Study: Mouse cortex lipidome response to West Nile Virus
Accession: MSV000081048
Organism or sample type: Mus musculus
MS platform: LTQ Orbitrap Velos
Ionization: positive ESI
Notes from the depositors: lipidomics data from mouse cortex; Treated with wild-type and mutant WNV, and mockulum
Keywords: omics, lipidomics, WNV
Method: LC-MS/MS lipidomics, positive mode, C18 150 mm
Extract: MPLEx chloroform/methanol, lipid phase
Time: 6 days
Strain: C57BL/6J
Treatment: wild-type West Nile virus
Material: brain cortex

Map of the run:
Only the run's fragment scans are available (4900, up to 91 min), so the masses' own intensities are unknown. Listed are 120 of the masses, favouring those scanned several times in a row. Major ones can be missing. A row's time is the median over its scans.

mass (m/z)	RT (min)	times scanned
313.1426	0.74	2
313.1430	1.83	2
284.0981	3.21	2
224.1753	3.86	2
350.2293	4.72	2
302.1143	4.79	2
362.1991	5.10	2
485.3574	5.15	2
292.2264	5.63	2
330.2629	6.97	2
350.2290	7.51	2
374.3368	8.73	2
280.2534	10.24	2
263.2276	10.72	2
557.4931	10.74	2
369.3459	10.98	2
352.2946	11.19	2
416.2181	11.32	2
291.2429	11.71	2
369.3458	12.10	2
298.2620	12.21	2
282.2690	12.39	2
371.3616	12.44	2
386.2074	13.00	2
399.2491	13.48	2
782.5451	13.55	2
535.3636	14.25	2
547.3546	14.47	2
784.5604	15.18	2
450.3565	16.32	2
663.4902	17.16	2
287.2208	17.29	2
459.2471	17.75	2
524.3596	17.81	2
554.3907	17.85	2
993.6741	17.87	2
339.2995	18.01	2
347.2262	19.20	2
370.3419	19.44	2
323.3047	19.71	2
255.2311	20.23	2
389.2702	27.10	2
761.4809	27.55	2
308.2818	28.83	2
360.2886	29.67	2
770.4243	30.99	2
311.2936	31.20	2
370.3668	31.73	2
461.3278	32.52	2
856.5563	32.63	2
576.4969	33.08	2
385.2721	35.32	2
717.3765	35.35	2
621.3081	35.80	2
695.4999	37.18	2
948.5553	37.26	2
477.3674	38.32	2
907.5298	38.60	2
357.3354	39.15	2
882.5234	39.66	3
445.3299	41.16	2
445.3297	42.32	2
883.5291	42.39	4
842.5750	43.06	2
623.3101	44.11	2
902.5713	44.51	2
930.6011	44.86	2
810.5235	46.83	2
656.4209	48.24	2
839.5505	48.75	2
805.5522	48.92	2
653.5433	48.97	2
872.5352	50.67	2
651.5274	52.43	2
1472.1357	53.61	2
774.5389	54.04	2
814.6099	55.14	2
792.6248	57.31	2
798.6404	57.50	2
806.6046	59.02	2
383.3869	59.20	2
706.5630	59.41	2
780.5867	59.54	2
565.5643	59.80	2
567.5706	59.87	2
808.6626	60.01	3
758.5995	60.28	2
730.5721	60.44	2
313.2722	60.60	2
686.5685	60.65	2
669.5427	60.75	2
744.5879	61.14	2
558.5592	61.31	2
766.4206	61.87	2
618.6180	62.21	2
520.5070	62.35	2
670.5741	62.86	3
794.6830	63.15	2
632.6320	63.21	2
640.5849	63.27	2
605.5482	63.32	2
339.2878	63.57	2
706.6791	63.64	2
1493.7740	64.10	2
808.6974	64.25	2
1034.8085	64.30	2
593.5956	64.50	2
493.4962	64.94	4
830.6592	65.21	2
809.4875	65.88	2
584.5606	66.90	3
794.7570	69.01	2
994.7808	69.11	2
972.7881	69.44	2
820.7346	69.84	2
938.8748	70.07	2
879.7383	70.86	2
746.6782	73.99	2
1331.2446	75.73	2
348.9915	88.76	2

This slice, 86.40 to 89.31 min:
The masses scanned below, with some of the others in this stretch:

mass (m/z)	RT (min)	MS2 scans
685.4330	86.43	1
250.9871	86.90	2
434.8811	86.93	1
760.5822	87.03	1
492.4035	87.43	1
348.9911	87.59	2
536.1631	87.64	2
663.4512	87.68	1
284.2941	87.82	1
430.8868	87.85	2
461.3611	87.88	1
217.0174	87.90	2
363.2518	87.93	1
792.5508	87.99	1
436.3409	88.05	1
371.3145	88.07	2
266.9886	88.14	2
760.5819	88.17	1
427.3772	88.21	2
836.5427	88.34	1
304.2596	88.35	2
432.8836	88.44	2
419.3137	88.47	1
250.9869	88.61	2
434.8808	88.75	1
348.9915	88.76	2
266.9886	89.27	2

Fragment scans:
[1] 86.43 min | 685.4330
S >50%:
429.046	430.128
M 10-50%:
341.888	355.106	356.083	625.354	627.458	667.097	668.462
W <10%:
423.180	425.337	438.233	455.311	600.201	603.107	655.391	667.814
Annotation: Composition C42H63NaO4P+; not identified further. This ion alone may not settle the call.

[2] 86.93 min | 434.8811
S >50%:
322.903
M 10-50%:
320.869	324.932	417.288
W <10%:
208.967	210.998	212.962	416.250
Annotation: Reads as inorganic or metal-containing ion. This scan alone may not settle the call. Estimated probability 0.77.

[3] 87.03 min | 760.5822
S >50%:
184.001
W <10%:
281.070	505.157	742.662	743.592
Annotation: Composition C42H83NO8P+; not identified further. Estimated probability 0.97. Class: Glycerophospholipids.
Annotated peaks: 184.001 C3H7NO6P+

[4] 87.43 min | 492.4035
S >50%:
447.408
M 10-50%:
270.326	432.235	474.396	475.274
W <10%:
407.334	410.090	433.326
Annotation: Tentative composition C30H54NO4+. Estimated probability 0.57.
Annotated peaks: 447.408 C29H53NO2+•; 474.396 C30H52NO3+ (H2O lost)

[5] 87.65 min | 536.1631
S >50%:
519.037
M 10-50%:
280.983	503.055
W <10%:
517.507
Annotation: Reads as siloxane background ion. This scan alone may not settle the call. Estimated probability 0.93.

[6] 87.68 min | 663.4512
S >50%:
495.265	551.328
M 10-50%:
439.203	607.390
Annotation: Likely Tris(2,4-di-tert-butylphenyl)phosphate, CC(C)(C)c1ccc(OP(=O)(Oc2ccc(C(C)(C)C)cc2C(C)(C)C)Oc2ccc(C(C)(C)C)cc2C(C)(C)C)c(C(C)(C)C)c1 (C42H63O4P, [M+H]+). Estimated probability 0.80. Class: Organic phosphoric acids and derivatives.
Structure candidates for C42H63O4P [M+H]+, most likely first: Tris(2,4-di-tert-butylphenyl)phosphate, CC(C)(C)c1ccc(OP(=O)(Oc2ccc(C(C)(C)C)cc2C(C)(C)C)Oc2ccc(C(C)(C)C)cc2C(C)(C)C)c(C(C)(C)C)c1, p=80%; tris(3,5-ditert-butylphenyl) phosphate, CC(C)(C)c1cc(OP(=O)(Oc2cc(C(C)(C)C)cc(C(C)(C)C)c2)Oc2cc(C(C)(C)C)cc(C(C)(C)C)c2)cc(C(C)(C)C)c1, p=4%; none of these, p=16%
Annotated peaks: 439.203 C26H32O4P+; 495.265 C30H40O4P+; 551.328 C34H48O4P+; 607.390 C38H56O4P+ (C4H8 lost)

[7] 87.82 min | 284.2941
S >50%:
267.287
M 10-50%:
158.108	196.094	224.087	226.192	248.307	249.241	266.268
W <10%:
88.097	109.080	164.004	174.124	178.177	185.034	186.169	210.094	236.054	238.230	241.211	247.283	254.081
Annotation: Tentative composition C18H38NO+.

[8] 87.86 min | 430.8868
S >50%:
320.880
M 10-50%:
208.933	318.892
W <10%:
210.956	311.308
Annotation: Reads as inorganic or metal-containing ion. This scan alone may not settle the call. Estimated probability 0.78.

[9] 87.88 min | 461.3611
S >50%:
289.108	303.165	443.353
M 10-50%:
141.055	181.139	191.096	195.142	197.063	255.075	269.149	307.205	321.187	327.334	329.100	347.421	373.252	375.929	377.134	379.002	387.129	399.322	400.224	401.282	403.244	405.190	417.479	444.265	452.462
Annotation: Tentative composition C29H49O4+. Some main peaks are unassigned, so the spectrum may be mixed.

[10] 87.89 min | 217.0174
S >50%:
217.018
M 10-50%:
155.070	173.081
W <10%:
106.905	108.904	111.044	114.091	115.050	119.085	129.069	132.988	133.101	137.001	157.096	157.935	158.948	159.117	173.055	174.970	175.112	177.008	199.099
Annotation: Fragments with one fitting formula: 111.044 C6H7O2+. Formula: undetermined. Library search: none.

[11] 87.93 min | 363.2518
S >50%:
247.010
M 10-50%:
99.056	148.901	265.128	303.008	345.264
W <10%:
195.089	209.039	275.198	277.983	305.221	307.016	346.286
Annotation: Tentative composition C22H35O4+. This scan alone may not settle the call. Some main peaks are unassigned, so the spectrum may be mixed.

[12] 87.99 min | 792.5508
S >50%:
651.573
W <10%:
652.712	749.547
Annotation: Composition C45H79NO8P+; not identified further. This scan alone may not settle the call. Estimated probability 0.94.
Annotated peaks: 651.573 C44H75O3+; 749.547 C44H78O7P+ (HNCO lost)

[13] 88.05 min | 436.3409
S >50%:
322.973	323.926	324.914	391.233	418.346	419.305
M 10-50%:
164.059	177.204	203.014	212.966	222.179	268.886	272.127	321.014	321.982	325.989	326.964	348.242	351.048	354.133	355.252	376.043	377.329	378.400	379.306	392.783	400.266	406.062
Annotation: Tentative composition C26H46NO4+. Some main peaks are unassigned, so the spectrum may be mixed.

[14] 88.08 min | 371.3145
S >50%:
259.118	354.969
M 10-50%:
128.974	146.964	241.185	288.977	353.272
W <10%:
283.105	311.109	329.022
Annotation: Composition C22H43O4+; not identified further. This scan alone may not settle the call. Some main peaks are unassigned, so the spectrum may be mixed.

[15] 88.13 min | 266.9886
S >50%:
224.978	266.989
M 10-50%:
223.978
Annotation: Reads as inorganic or metal-containing ion. Estimated probability 0.80.

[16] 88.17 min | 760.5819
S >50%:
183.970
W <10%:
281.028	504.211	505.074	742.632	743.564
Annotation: Composition C42H83NO8P+; not identified further. This scan alone may not settle the call. Some main peaks are unassigned, so the spectrum may be mixed.

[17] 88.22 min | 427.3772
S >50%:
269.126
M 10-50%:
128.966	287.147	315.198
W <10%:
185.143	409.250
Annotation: Composition C26H51O4+; not identified further. This scan alone may not settle the call. Some main peaks are unassigned, so the spectrum may be mixed.

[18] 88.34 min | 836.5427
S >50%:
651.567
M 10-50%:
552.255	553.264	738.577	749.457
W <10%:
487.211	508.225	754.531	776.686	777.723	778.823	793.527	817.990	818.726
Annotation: Tentative composition C46H79NO10P+. This scan alone may not settle the call.

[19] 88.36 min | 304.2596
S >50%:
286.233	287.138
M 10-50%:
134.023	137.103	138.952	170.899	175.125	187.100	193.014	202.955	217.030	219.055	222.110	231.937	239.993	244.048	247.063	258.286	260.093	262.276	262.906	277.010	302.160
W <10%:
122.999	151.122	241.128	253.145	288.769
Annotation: Composition C18H35NNaO+; not identified further. This ion alone may not settle the call. Some main peaks are unassigned, so the spectrum may be mixed.

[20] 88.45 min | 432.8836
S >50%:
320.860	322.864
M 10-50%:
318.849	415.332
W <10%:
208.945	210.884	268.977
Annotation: Reads as inorganic or metal-containing ion. This scan alone may not settle the call. Estimated probability 0.78.

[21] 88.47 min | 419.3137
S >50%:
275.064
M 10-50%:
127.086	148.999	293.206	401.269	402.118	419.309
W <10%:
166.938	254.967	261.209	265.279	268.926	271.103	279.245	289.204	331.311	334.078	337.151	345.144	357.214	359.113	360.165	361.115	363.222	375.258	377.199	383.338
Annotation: Tentative composition C26H43O4+. This scan alone may not settle the call. Some main peaks are unassigned, so the spectrum may be mixed.

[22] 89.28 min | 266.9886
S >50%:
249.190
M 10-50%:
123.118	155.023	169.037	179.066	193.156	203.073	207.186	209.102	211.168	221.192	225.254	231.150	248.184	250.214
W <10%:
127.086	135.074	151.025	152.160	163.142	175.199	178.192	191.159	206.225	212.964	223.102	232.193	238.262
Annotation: Reads as inorganic or metal-containing ion. This scan alone may not settle the call. Estimated probability 0.78.

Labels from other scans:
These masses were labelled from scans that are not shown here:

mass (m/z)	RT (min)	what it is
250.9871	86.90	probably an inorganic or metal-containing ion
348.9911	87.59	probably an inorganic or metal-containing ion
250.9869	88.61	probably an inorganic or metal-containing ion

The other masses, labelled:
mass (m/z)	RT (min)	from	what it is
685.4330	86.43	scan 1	probably C42H63NaO4P+
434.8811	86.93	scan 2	probably an inorganic or metal-containing ion
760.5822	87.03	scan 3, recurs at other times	C42H83NO8P+ (perhaps background, or a peak's tail)
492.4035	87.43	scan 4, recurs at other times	tentatively C30H54NO4+ (perhaps background, or a peak's tail)
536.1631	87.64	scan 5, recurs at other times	probably a siloxane background ion (perhaps background, or a peak's tail)
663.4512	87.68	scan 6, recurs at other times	likely Tris(2,4-di-tert-butylphenyl)phosphate, C42H63O4P [M+H]+, usually a lab contaminant (perhaps background, or a peak's tail)
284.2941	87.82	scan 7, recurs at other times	tentatively C18H38NO+ (perhaps background, or a peak's tail)
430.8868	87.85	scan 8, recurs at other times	probably an inorganic or metal-containing ion (perhaps background, or a peak's tail)
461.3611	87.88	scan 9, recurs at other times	tentatively C29H49O4+ (the spectrum may be mixed) (perhaps background, or a peak's tail)
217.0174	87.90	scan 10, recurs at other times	unassigned (perhaps background, or a peak's tail)
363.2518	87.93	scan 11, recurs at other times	tentatively C22H35O4+ (the spectrum may be mixed) (perhaps background, or a peak's tail)
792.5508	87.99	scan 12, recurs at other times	probably C45H79NO8P+ (perhaps background, or a peak's tail)
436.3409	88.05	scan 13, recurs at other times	tentatively C26H46NO4+ (the spectrum may be mixed) (perhaps background, or a peak's tail)
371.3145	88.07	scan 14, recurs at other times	probably C22H43O4+ (the spectrum may be mixed) (perhaps background, or a peak's tail)
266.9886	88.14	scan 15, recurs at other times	probably an inorganic or metal-containing ion (perhaps background, or a peak's tail)
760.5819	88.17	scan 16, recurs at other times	probably C42H83NO8P+ (the spectrum may be mixed) (perhaps background, or a peak's tail)
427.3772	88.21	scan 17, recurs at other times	probably C26H51O4+ (the spectrum may be mixed) (perhaps background, or a peak's tail)
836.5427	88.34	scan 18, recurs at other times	tentatively C46H79NO10P+ (perhaps background, or a peak's tail)
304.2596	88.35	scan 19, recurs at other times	probably C18H35NNaO+ (the spectrum may be mixed) (perhaps background, or a peak's tail)
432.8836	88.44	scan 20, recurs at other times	probably an inorganic or metal-containing ion (perhaps background, or a peak's tail)
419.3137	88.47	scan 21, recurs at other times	tentatively C26H43O4+ (the spectrum may be mixed) (perhaps background, or a peak's tail)
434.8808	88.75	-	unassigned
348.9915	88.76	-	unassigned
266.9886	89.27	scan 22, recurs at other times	probably an inorganic or metal-containing ion (perhaps background, or a peak's tail)